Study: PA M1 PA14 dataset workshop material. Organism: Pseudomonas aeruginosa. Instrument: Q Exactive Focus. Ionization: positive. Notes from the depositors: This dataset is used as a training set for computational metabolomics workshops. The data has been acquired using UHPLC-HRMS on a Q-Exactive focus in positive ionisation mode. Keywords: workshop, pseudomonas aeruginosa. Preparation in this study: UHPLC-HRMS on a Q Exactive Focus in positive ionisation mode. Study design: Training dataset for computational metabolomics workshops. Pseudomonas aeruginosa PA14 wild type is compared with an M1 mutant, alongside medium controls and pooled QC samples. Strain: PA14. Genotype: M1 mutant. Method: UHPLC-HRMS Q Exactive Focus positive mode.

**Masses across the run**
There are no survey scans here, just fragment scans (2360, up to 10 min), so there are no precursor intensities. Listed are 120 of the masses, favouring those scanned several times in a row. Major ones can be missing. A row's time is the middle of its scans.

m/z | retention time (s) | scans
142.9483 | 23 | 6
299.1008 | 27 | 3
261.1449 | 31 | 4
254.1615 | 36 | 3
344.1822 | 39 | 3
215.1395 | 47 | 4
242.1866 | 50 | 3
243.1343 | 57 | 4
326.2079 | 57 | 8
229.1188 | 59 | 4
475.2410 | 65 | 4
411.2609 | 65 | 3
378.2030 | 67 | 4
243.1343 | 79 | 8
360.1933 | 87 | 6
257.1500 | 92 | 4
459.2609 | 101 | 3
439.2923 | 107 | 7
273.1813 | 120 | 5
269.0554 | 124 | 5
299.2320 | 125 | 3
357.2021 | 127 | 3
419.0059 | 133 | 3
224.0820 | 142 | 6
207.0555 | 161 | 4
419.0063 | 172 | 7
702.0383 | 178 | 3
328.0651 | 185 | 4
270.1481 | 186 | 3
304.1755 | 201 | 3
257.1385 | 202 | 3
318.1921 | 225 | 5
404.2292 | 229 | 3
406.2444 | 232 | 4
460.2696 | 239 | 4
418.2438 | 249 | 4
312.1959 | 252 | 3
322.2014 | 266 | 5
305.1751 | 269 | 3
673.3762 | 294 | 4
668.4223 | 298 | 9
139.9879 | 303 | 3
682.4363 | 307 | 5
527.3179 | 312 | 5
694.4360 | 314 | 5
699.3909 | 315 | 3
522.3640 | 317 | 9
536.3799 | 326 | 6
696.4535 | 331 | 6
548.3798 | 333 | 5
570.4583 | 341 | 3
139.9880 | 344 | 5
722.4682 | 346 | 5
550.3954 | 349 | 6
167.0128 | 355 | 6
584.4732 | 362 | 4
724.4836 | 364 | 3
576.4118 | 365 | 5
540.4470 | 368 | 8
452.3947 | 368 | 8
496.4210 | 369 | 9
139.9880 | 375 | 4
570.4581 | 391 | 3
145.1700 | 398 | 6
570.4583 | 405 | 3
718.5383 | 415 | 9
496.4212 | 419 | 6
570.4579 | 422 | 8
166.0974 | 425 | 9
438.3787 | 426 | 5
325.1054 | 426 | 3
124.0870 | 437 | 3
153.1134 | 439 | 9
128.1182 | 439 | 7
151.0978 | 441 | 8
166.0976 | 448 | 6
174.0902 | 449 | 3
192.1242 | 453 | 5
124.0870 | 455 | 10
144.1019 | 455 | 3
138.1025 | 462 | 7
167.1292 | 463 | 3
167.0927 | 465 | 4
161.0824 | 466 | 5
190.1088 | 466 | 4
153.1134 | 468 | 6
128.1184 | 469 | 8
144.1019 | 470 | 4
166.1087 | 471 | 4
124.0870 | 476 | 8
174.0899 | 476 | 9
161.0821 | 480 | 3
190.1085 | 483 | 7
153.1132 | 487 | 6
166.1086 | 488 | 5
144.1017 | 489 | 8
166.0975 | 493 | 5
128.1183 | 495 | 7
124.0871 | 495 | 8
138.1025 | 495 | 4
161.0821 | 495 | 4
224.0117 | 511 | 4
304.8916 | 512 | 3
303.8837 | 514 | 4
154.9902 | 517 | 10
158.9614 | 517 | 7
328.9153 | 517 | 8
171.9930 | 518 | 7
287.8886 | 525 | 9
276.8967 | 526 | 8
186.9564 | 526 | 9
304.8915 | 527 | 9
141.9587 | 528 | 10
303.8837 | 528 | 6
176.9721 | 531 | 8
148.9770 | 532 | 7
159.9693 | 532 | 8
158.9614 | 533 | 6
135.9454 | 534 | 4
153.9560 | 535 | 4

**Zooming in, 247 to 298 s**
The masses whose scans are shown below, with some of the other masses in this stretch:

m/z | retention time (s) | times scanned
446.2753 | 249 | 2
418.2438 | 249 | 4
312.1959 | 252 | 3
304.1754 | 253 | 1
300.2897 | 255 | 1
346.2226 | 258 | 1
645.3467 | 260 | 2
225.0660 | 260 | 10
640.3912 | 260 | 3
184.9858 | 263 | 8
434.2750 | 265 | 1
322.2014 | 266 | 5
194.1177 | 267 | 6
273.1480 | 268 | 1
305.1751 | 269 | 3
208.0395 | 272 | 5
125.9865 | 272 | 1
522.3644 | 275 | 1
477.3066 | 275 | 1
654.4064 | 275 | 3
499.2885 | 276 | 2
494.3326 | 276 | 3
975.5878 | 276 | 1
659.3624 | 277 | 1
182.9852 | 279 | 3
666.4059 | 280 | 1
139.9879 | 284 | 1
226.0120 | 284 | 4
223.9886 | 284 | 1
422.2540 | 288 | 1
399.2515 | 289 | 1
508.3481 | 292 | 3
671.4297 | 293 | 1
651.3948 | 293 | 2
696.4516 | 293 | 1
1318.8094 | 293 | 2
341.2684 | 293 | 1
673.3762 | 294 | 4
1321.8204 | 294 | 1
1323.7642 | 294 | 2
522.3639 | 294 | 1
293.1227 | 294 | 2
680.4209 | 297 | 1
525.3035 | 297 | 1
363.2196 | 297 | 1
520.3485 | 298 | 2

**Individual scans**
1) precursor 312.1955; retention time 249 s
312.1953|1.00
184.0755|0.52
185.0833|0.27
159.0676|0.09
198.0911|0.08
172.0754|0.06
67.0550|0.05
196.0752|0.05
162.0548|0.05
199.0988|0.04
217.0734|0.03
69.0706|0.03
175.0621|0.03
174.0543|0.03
Fragments with one fitting formula: 69.0706 C5H9+, 67.0550 C5H7+. No confident formula. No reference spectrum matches.

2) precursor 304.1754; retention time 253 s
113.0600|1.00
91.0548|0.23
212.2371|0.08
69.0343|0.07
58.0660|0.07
[M+NH4]+ of C14H22O6, probably C=C(C)C(=O)OCCOCCOCCOC(=O)C(=C)C. Likely class: Carboxylic acids and derivatives.
Chance of each structure for C14H22O6 [M+NH4]+:
- C=C(C)C(=O)OCCOCCOCCOC(=O)C(=C)C: 75%
- none of these: 25%
Fragment ions:
- m/z 113.0600 C6H9O2+ (*CCOC(=O)C(=C)C)
- m/z 91.0548 C7H7+
- m/z 69.0343 C4H5O+ (*C(=O)C(=C)C)

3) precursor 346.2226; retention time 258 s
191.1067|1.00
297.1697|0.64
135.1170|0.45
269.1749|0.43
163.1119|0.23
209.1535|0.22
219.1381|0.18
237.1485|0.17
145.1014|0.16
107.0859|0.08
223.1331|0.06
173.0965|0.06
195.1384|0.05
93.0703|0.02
Ranked ion formulas (unconfirmed): C17H32NO6+, score 0.83. If C17H32NO6+: assigned product ions: 297.1697 C16H25O5+, 269.1749 C15H25O4+, 237.1485 C14H21O3+, 219.1381 C14H19O2+, 209.1535 C13H21O2+, 195.1384 C12H19O2+, 173.0965 C12H13O+, 163.1119 C11H15O+, 145.1014 C11H13+, 135.1170 C10H15+, 107.0859 C8H11+. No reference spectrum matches.

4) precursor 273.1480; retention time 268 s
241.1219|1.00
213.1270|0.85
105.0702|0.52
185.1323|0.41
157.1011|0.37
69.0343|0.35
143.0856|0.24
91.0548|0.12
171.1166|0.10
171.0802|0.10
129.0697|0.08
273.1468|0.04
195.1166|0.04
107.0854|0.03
Ion formula C17H21O3+; adduct and structure open.
Fragment ions:
- m/z 273.1468 C17H21O3+ (precursor)
- m/z 185.1323 C14H17+
- m/z 171.1166 C13H15+
- m/z 171.0802 C12H11O+
- m/z 157.1011 C12H13+
- m/z 143.0856 C11H11+
- m/z 129.0697 C10H9+
- m/z 105.0702 C8H9+
- m/z 91.0548 C7H7+
- m/z 69.0343 C4H5O+

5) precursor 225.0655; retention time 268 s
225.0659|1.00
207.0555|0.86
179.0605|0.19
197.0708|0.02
[M+H]+ of C13H8N2O2, probably phenazine-1-carboxylic acid, O=C(O)c1cccc2nc3ccccc3nc12. Likely class: Diazanaphthalenes.
Chance of each structure for C13H8N2O2 [M+H]+:
- phenazine-1-carboxylic acid, O=C(O)c1cccc2nc3ccccc3nc12: 90%
- none of these: 10%
Fragment ions:
- m/z 225.0659 C13H9N2O2+ (precursor)
- m/z 207.0555 C13H7N2O+
- m/z 179.0605 C12H7N2+

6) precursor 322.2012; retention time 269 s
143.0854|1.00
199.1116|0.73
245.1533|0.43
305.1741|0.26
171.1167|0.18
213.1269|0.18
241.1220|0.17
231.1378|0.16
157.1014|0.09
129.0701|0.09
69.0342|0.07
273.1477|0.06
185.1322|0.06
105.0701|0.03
C18H28NO4+; most likely C18H24O4 as [M+NH4]+. No structure assigned.

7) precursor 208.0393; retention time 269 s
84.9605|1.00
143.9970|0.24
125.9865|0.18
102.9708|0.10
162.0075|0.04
Likely calcium adduct ion: CaC7H10N3O2+.

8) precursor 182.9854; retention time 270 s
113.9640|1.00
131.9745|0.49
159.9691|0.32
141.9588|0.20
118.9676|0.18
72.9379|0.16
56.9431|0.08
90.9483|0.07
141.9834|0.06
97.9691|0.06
Likely inorganic or metal-containing ion.

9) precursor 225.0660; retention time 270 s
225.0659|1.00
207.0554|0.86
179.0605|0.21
[M+H]+ of C13H8N2O2, probably phenazine-1-carboxylic acid, O=C(O)c1cccc2nc3ccccc3nc12. Likely class: Diazanaphthalenes.
Chance of each structure for C13H8N2O2 [M+H]+:
- phenazine-1-carboxylic acid, O=C(O)c1cccc2nc3ccccc3nc12: 90%
- none of these: 10%
Fragment ions:
- m/z 225.0659 C13H9N2O2+ (precursor)
- m/z 207.0554 C13H7N2O+
- m/z 179.0605 C12H7N2+

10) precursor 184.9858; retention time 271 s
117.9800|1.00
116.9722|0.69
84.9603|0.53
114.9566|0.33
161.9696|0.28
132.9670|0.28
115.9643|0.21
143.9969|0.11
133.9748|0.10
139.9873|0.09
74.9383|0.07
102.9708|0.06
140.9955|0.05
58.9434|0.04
Likely inorganic or metal-containing ion.

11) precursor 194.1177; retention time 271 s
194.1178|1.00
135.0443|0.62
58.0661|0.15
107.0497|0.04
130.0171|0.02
[M]+ of C11H16NO2; a weak lead is (4-carboxyphenyl)methyl-trimethylazanium, C[N+](C)(C)Cc1ccc(C(=O)O)cc1 or something close to it.
Chance of each structure for C11H16NO2 [M]+:
- (4-carboxyphenyl)methyl-trimethylazanium, C[N+](C)(C)Cc1ccc(C(=O)O)cc1: 35%
- (3-carboxyphenyl)methyl-trimethylazanium, C[N+](C)(C)Cc1cccc(C(=O)O)c1: 6%
- none of these: 59%
Fragment ions:
- m/z 194.1178 C11H16NO2+ (precursor)
- m/z 135.0443 C8H7O2+
- m/z 107.0497 C7H7O+
- m/z 58.0661 C3H8N+

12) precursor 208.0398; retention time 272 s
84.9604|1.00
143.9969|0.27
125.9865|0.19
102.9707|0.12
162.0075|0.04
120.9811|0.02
Likely calcium adduct ion: CaC7H10N3O2+.

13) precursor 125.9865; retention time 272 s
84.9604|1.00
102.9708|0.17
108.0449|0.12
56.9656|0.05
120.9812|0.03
Likely calcium adduct ion: CaC3H4NO2+.

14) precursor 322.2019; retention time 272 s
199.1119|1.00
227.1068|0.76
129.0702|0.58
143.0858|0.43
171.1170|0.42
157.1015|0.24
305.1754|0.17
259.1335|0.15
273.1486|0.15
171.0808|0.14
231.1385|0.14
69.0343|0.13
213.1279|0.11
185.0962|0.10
C18H28NO4+; most likely C18H24O4 as [M+NH4]+. No structure assigned.
Fragment ions:
- m/z 305.1754 C18H25O4+
- m/z 273.1486 C17H21O3+
- m/z 259.1335 C16H19O3+
- m/z 231.1385 C15H19O2+
- m/z 227.1068 C15H15O2+
- m/z 213.1279 C15H17O+
- m/z 171.1170 C13H15+
- m/z 171.0808 C12H11O+
- m/z 157.1015 C12H13+
- m/z 143.0858 C11H11+
- m/z 129.0702 C10H9+
- m/z 69.0343 C4H5O+

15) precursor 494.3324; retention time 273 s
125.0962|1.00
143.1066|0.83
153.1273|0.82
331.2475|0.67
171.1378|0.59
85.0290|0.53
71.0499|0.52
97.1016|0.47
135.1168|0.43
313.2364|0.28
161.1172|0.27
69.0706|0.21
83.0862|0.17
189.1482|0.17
[M+NH4]+ of C24H44O9; a weak lead is CCCCCCCCCC(CC(=O)O)OC(=O)CC(CCC)OC1OC(C)C(O)C(O)C1O or something close to it.
Fragment ions:
- m/z 189.1482 C10H21O3+
- m/z 171.1378 C10H19O2+
- m/z 161.1172 C8H17O3+
- m/z 153.1273 C10H17O+
- m/z 143.1066 C8H15O2+
- m/z 135.1168 C10H15+
- m/z 125.0962 C8H13O+
- m/z 97.1016 C7H13+
- m/z 85.0290 C4H5O2+
- m/z 83.0862 C6H11+
- m/z 71.0499 C4H7O+
- m/z 69.0706 C5H9+

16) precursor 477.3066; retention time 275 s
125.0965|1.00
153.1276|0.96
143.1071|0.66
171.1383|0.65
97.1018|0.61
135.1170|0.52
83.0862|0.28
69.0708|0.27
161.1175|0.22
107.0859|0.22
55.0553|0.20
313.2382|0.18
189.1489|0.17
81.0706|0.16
Elutes with scan 15, and together they fit one molecule, C24H44O9, as [M+NH4]+ there and [M+H]+ here. So this ion is probably C24H45O9+.
Chance of each structure for C24H44O9 [M+H]+:
- CCCCCCCC(CC(=O)O)OC(=O)CC(CCCCC)OC1OC(C)C(O)C(O)C1O: 18%
- CCCCCCCC(CC(=O)OC(CCCCC)CC(=O)O)OC1OC(C)C(O)C(O)C1O (in silico): 7%
- none of these: 75%
Fragment ions:
- m/z 313.2382 C18H33O4+
- m/z 189.1489 C10H21O3+
- m/z 171.1383 C10H19O2+
- m/z 161.1175 C8H17O3+
- m/z 153.1276 C10H17O+
- m/z 143.1071 C8H15O2+
- m/z 135.1170 C10H15+
- m/z 125.0965 C8H13O+
- m/z 107.0859 C8H11+
- m/z 97.1018 C7H13+
- m/z 83.0862 C6H11+
- m/z 81.0706 C6H9+
- m/z 69.0708 C5H9+
- m/z 55.0553 C4H7+

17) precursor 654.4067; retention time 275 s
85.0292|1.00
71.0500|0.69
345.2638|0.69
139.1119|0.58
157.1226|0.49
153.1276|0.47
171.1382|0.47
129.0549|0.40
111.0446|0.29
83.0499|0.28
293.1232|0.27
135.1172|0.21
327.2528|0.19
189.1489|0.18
C31H60NO13+; most likely C31H56O13 as [M+NH4]+. No structure assigned. Likely class: Fatty Acyls.
Fragment ions:
- m/z 345.2638 C19H37O5+
- m/z 327.2528 C19H35O4+
- m/z 293.1232 C12H21O8+
- m/z 189.1489 C10H21O3+
- m/z 171.1382 C10H19O2+
- m/z 157.1226 C9H17O2+
- m/z 153.1276 C10H17O+
- m/z 139.1119 C9H15O+
- m/z 135.1172 C10H15+
- m/z 129.0549 C6H9O3+
- m/z 111.0446 C6H7O2+
- m/z 85.0292 C4H5O2+
- m/z 83.0499 C5H7O+
- m/z 71.0500 C4H7O+

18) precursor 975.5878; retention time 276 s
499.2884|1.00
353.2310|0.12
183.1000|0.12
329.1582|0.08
Appears at about the same time as scan 15, and the two masses fit one molecule, C24H44O9, as [M+NH4]+ there and [2M+Na]+ here. Without that clue: [2M+Na]+ of C24H44O9; a weak lead is CCCCCCCC(CC(=O)O)OC(=O)CC(CCCCC)OC1OC(C)C(O)C(O)C1O or something close to it. Likely class: Fatty Acyls. Another ion of the same compound would help confirm this.
Fragment ions:
- m/z 499.2884 C24H44NaO9+
- m/z 353.2310 C18H34NaO5+
- m/z 329.1582 C14H26NaO7+
- m/z 183.1000 C8H16NaO3+

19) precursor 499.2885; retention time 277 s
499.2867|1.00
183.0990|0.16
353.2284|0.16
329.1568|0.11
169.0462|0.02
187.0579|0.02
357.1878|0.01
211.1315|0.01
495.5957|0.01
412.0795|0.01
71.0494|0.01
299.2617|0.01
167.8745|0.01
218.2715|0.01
Elutes with scan 15, and together they fit one molecule, C24H44O9, as [M+NH4]+ there and [M+Na]+ here. Going by this scan only: [M+Na]+ of C24H44O9; a weak lead is CCCCCCCC(CC(=O)O)OC(=O)CC(CCCCC)OC1OC(C)C(O)C(O)C1O or something close to it. Likely class: Fatty Acyls.
Chance of each structure for C24H44O9 [M+Na]+:
- CCCCCCCC(CC(=O)O)OC(=O)CC(CCCCC)OC1OC(C)C(O)C(O)C1O: 14%
- CCCCCCCC(CC(=O)OC(CCCCC)CC(=O)O)OC1OC(C)C(O)C(O)C1O (in silico): 5%
- none of these: 81%
Fragment ions:
- m/z 499.2867 C24H44NaO9+ (precursor)
- m/z 329.1568 C14H26NaO7+
- m/z 211.1315 C10H20NaO3+
- m/z 187.0579 C6H12NaO5+
- m/z 183.0990 C8H16NaO3+
- m/z 71.0494 C4H7O+

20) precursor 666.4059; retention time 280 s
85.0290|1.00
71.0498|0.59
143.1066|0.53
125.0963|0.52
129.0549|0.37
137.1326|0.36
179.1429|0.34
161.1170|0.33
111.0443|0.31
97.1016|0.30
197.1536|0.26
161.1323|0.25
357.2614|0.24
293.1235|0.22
[M+NH4]+ of C32H56O13; a weak lead is CCCCCCC=CCC(CC(=O)O)OC(=O)CC(CCCCC)OC1OC(C)C(O)C(O)C1OC1OC(C)C(O)C(O)C1O or something close to it. Likely class: Fatty Acyls.
Chance of each structure for C32H56O13 [M+NH4]+:
- CCCCCCC=CCC(CC(=O)O)OC(=O)CC(CCCCC)OC1OC(C)C(O)C(O)C1OC1OC(C)C(O)C(O)C1O: 15%
- none of these: 85%
Fragment ions:
- m/z 293.1235 C12H21O8+
- m/z 197.1536 C12H21O2+
- m/z 179.1429 C12H19O+
- m/z 161.1323 C12H17+
- m/z 161.1170 C8H17O3+
- m/z 143.1066 C8H15O2+
- m/z 137.1326 C10H17+
- m/z 129.0549 C6H9O3+
- m/z 125.0963 C8H13O+
- m/z 111.0443 C6H7O2+
- m/z 97.1016 C7H13+
- m/z 85.0290 C4H5O2+
- m/z 71.0498 C4H7O+

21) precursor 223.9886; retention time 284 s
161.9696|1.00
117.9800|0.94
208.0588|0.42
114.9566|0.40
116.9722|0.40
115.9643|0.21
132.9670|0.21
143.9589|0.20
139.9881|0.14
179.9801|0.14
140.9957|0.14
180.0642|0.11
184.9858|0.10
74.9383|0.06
Likely inorganic or metal-containing ion.

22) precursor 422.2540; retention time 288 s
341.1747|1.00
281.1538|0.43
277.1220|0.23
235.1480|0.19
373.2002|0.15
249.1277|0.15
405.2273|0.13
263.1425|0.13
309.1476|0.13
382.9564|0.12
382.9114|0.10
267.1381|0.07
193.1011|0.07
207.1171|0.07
C23H36NO6+; most likely C23H32O6 as [M+NH4]+. No structure assigned.

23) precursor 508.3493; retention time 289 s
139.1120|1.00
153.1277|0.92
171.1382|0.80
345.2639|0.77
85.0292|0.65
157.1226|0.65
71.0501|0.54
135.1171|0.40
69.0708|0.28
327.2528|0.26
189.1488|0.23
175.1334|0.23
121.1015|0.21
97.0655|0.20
C25H50NO9+; most likely C25H46O9 as [M+NH4]+. No structure assigned. Likely class: Fatty Acyls.
Chance of each structure for C25H46O9 [M+NH4]+:
- CCCCCCCC(CC(=O)O)OC(=O)CC(CCCCCC)OC1OC(C)C(O)C(O)C1O: 13%
- CCCCCCCC(CC(=O)OC(CCCCCC)CC(=O)O)OC1OC(C)C(O)C(O)C1O (in silico): 5%
- none of these: 82%
Fragment ions:
- m/z 345.2639 C19H37O5+
- m/z 327.2528 C19H35O4+
- m/z 189.1488 C10H21O3+
- m/z 175.1334 C9H19O3+
- m/z 171.1382 C10H19O2+
- m/z 157.1226 C9H17O2+
- m/z 153.1277 C10H17O+
- m/z 139.1120 C9H15O+
- m/z 135.1171 C10H15+
- m/z 121.1015 C9H13+
- m/z 97.0655 C6H9O+
- m/z 85.0292 C4H5O2+
- m/z 71.0501 C4H7O+
- m/z 69.0708 C5H9+

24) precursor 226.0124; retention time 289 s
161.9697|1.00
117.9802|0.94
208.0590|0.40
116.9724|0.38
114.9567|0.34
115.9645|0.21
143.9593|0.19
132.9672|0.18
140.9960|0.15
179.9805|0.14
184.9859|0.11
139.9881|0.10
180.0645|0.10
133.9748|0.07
Likely inorganic or metal-containing ion.

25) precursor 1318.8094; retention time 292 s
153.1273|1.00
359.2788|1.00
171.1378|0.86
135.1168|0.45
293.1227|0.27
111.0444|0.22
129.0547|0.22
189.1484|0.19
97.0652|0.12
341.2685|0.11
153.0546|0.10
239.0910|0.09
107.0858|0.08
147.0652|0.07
Tentative composition C64H120NO26+.
Fragment ions:
- m/z 341.2685 C20H37O4+
- m/z 189.1484 C10H21O3+
- m/z 171.1378 C10H19O2+
- m/z 153.1273 C10H17O+
- m/z 153.0546 C8H9O3+
- m/z 147.0652 C6H11O4+
- m/z 135.1168 C10H15+
- m/z 129.0547 C6H9O3+
- m/z 111.0444 C6H7O2+
- m/z 107.0858 C8H11+
- m/z 97.0652 C6H9O+

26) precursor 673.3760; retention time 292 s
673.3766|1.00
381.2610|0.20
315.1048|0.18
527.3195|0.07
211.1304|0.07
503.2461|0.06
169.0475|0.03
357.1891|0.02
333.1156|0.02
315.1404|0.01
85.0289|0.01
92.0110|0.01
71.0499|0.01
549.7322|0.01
[M+Na]+ of C32H58O13; a weak lead is Rha-Rha-C10-C10, CCCCCCCC(CC(=O)O)OC(=O)CC(CCCCCCC)OC1OC(C)C(O)C(O)C1OC1OC(C)C(O)C(O)C1O or something close to it. Likely class: Fatty Acyls.
Fragment ions:
- m/z 673.3766 C32H58NaO13+ (precursor)
- m/z 527.3195 C26H48NaO9+
- m/z 503.2461 C22H40NaO11+
- m/z 381.2610 C20H38NaO5+
- m/z 357.1891 C16H30NaO7+
- m/z 333.1156 C12H22NaO9+
- m/z 315.1048 C12H20NaO8+
- m/z 211.1304 C10H20NaO3+
- m/z 169.0475 C6H10NaO4+

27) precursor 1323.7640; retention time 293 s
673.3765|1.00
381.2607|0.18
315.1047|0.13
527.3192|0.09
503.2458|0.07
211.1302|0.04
Comes out with scan 26, and the two masses fit one molecule, C32H58O13, as [M+Na]+ there and [2M+Na]+ here. The ion is then C64H116NaO26+.

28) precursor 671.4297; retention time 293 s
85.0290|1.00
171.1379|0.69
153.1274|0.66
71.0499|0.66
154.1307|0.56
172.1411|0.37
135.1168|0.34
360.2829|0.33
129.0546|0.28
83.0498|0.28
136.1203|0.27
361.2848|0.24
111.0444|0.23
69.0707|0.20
Fragments with one fitting formula: 135.1168 C10H15+, 111.0444 C6H7O2+, 85.0290 C4H5O2+, 83.0498 C5H7O+, 71.0499 C4H7O+, 69.0707 C5H9+. No confident formula. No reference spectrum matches.

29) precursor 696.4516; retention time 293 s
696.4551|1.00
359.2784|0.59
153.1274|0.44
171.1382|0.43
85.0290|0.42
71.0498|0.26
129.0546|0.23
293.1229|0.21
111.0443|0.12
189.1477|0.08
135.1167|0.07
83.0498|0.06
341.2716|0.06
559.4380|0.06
Ion formula C34H66NO13+; adduct and structure open. Likely class: Fatty Acyls.
Fragment ions:
- m/z 696.4551 C34H66NO13+ (precursor)
- m/z 341.2716 C23H35NO+•
- m/z 293.1229 C12H21O8+
- m/z 171.1382 C10H19O2+
- m/z 153.1274 C10H17O+
- m/z 135.1167 C10H15+
- m/z 129.0546 C6H9O3+
- m/z 111.0443 C6H7O2+
- m/z 85.0290 C4H5O2+
- m/z 83.0498 C5H7O+
- m/z 71.0498 C4H7O+

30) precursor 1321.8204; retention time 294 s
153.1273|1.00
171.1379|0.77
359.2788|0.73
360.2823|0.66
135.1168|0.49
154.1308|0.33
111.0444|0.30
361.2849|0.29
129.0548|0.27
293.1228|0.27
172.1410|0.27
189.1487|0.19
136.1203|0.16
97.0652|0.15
Fragments with one fitting formula: 135.1168 C10H15+, 129.0548 C6H9O3+, 111.0444 C6H7O2+, 97.0652 C6H9O+. No confident formula. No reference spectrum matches.

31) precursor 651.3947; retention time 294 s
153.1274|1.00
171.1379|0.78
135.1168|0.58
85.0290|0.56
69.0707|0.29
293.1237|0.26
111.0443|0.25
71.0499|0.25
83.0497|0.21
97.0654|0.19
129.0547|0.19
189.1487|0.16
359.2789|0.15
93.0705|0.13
Comes out with scan 26, and the two masses fit one molecule, C32H58O13, as [M+Na]+ there and [M+H]+ here. So this ion is probably C32H59O13+.
Chance of each structure for C32H58O13 [M+H]+:
- Rha-Rha-C10-C10, CCCCCCCC(CC(=O)O)OC(=O)CC(CCCCCCC)OC1OC(C)C(O)C(O)C1OC1OC(C)C(O)C(O)C1O: 20%
- CCCCCCCC(CC(=O)O)OC(=O)CC(CCCCCCC)OC1OC(C)C(O)C(OC2OC(C)C(O)C(O)C2O)C1O: 5%
- none of these: 75%
Fragment ions:
- m/z 359.2789 C20H39O5+
- m/z 293.1237 C12H21O8+
- m/z 189.1487 C10H21O3+
- m/z 171.1379 C10H19O2+
- m/z 153.1274 C10H17O+
- m/z 135.1168 C10H15+
- m/z 129.0547 C6H9O3+
- m/z 111.0443 C6H7O2+
- m/z 97.0654 C6H9O+
- m/z 93.0705 C7H9+
- m/z 85.0290 C4H5O2+
- m/z 83.0497 C5H7O+
- m/z 71.0499 C4H7O+
- m/z 69.0707 C5H9+

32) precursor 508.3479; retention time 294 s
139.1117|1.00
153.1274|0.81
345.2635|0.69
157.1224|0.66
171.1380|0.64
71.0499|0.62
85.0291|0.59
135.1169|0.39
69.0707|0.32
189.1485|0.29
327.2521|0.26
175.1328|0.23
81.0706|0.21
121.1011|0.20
C25H50NO9+; most likely C25H46O9 as [M+NH4]+. No structure assigned. Likely class: Fatty Acyls.
Chance of each structure for C25H46O9 [M+NH4]+:
- CCCCCCCC(CC(=O)O)OC(=O)CC(CCCCCC)OC1OC(C)C(O)C(O)C1O: 13%
- CCCCCCCC(CC(=O)OC(CCCCCC)CC(=O)O)OC1OC(C)C(O)C(O)C1O (in silico): 5%
- none of these: 82%
Fragment ions:
- m/z 345.2635 C19H37O5+
- m/z 189.1485 C10H21O3+
- m/z 175.1328 C9H19O3+
- m/z 171.1380 C10H19O2+
- m/z 157.1224 C9H17O2+
- m/z 153.1274 C10H17O+
- m/z 139.1117 C9H15O+
- m/z 135.1169 C10H15+
- m/z 121.1011 C9H13+
- m/z 85.0291 C4H5O2+
- m/z 81.0706 C6H9+
- m/z 71.0499 C4H7O+
- m/z 69.0707 C5H9+

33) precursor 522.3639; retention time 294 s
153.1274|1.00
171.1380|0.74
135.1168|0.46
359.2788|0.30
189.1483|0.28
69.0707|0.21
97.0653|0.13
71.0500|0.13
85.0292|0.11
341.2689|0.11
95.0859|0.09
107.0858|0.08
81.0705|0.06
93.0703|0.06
[M+NH4]+ of C26H48O9: Rha-C10-C10, CCCCCCCC(CC(=O)O)OC(=O)CC(CCCCCCC)OC1OC(C)C(O)C(O)C1O, or an isomer much like it. Likely class: Fatty Acyls.
Chance of each structure for C26H48O9 [M+NH4]+:
- Rha-C10-C10, CCCCCCCC(CC(=O)O)OC(=O)CC(CCCCCCC)OC1OC(C)C(O)C(O)C1O: 48%
- CCCCCCCCCCCC(CC(=O)OC(CCC)CC(=O)O)OC1OC(C)C(O)C(O)C1O: 7%
- none of these: 45%
Fragment ions:
- m/z 341.2689 C20H37O4+
- m/z 189.1483 C10H21O3+
- m/z 171.1380 C10H19O2+
- m/z 153.1274 C10H17O+
- m/z 135.1168 C10H15+
- m/z 107.0858 C8H11+
- m/z 97.0653 C6H9O+
- m/z 95.0859 C7H11+
- m/z 93.0703 C7H9+
- m/z 85.0292 C4H5O2+
- m/z 81.0705 C6H9+
- m/z 71.0500 C4H7O+
- m/z 69.0707 C5H9+

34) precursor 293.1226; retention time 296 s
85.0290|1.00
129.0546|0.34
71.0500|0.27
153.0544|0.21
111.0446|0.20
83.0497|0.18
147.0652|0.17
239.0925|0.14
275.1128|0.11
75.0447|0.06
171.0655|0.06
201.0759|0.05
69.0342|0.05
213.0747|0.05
Ion formula C12H21O8+; adduct and structure open.
Fragment ions:
- m/z 275.1128 C12H19O7+
- m/z 239.0925 C12H15O5+
- m/z 201.0759 C9H13O5+
- m/z 171.0655 C8H11O4+
- m/z 153.0544 C8H9O3+
- m/z 147.0652 C6H11O4+
- m/z 129.0546 C6H9O3+
- m/z 111.0446 C6H7O2+
- m/z 85.0290 C4H5O2+
- m/z 83.0497 C5H7O+
- m/z 75.0447 C3H7O2+
- m/z 71.0500 C4H7O+
- m/z 69.0342 C4H5O+

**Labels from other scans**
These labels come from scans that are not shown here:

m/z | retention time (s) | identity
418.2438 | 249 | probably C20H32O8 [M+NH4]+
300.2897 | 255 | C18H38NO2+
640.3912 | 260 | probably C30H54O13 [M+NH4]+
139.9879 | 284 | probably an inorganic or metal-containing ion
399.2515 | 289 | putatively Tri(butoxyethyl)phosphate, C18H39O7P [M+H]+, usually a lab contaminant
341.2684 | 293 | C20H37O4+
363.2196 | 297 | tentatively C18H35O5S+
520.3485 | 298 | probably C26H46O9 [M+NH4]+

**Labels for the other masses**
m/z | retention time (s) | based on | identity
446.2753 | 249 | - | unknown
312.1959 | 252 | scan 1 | unknown
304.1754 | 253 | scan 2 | likely C=C(C)C(=O)OCCOCCOCCOC(=O)C(=C)C, C14H22O6 [M+NH4]+, usually a lab contaminant
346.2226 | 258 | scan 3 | unknown
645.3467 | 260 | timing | probably [M+Na]+ of the molecule that gives 640.3912 (C30H54O13)
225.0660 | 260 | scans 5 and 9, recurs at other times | likely phenazine-1-carboxylic acid, C13H8N2O2 [M+H]+ (perhaps background, or a peak's tail)
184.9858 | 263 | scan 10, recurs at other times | probably an inorganic or metal-containing ion (perhaps background, or a peak's tail)
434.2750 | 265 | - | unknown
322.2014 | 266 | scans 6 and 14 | probably C18H24O4 [M+NH4]+
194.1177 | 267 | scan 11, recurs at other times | tentatively (4-carboxyphenyl)methyl-trimethylazanium or an isomer, C11H16NO2 [M]+, usually a lab contaminant (perhaps background, or a peak's tail)
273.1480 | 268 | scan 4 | C17H21O3+
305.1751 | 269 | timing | probably [M+H]+ of the molecule that gives 322.2014 (C18H24O4)
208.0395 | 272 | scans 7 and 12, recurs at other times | probably a calcium adduct ion (perhaps background, or a peak's tail)
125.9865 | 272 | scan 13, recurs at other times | probably a calcium adduct ion (perhaps background, or a peak's tail)
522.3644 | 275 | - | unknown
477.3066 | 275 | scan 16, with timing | probably [M+H]+ of the molecule that gives 494.3326 (C24H44O9)
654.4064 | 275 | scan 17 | probably C31H56O13 [M+NH4]+
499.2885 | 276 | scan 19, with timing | tentatively CCCCCCCC(CC(=O)O)OC(=O)CC(CCCCC)OC1OC(C)C(O)C(O)C1O or an isomer, C24H44O9 [M+Na]+, though it may just be [M+Na]+ of the molecule that gives 494.3326 (C24H44O9)
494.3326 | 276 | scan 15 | tentatively CCCCCCCCCC(CC(=O)O)OC(=O)CC(CCC)OC1OC(C)C(O)C(O)C1O or an isomer, C24H44O9 [M+NH4]+
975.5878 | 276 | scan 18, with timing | tentatively CCCCCCCC(CC(=O)O)OC(=O)CC(CCCCC)OC1OC(C)C(O)C(O)C1O or an isomer, C24H44O9 [2M+Na]+, though it may just be [2M+Na]+ of the molecule that gives 494.3326 (C24H44O9)
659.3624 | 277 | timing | probably [M+Na]+ of the molecule that gives 654.4064 (C31H56O13)
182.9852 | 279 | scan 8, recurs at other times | probably an inorganic or metal-containing ion (perhaps background, or a peak's tail)
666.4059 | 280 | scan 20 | tentatively CCCCCCC=CCC(CC(=O)O)OC(=O)CC(CCCCC)OC1OC(C)C(O)C(O)C1OC1OC(C)C(O)C(O)C1O or an isomer, C32H56O13 [M+NH4]+
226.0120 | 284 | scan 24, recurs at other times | probably an inorganic or metal-containing ion (perhaps background, or a peak's tail)
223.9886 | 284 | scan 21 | probably an inorganic or metal-containing ion
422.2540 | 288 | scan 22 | probably C23H32O6 [M+NH4]+
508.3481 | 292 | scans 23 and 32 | probably C25H46O9 [M+NH4]+
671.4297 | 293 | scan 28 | unknown
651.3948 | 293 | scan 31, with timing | probably [M+H]+ of the molecule that gives 673.3762 (tentatively Rha-Rha-C10-C10 or an isomer)
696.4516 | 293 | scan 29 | C34H66NO13+
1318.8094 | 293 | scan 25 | tentatively C64H120NO26+
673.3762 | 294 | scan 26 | tentatively Rha-Rha-C10-C10 or an isomer, C32H58O13 [M+Na]+
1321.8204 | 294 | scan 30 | unknown
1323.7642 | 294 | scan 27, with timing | probably [2M+Na]+ of the molecule that gives 673.3762 (tentatively Rha-Rha-C10-C10 or an isomer)
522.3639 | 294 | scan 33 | Rha-C10-C10 or an isomer, C26H48O9 [M+NH4]+
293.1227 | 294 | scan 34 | C12H21O8+
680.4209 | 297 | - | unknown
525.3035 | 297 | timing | probably [M+Na]+ of the molecule that gives 520.3485 (C26H46O9)

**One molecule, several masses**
- At 260 s, 2 masses probably come from one molecule, C30H54O13: 640.3912 [M+NH4]+ and 645.3467 [M+Na]+.
- At 266 s, 2 masses probably come from one molecule, C18H24O4: 322.2014 [M+NH4]+ and 305.1751 [M+H]+.
- At 275 s, 2 masses probably come from one molecule, C31H56O13: 654.4064 [M+NH4]+ and 659.3624 [M+Na]+.
- At 276 s, 2 masses probably come from one molecule, tentatively CCCCCCCCCC(CC(=O)O)OC(=O)CC(CCC)OC1OC(C)C(O)C(O)C1O or an isomer (C24H44O9): 494.3326 [M+NH4]+ and 477.3066 [M+H]+.
- At 294 s, 3 masses probably come from one molecule, tentatively Rha-Rha-C10-C10 or an isomer (C32H58O13): 673.3762 [M+Na]+, 651.3948 [M+H]+ and 1323.7642 [2M+Na]+.
- At 298 s, 2 masses probably come from one molecule, C26H46O9: 520.3485 [M+NH4]+ and 525.3035 [M+Na]+.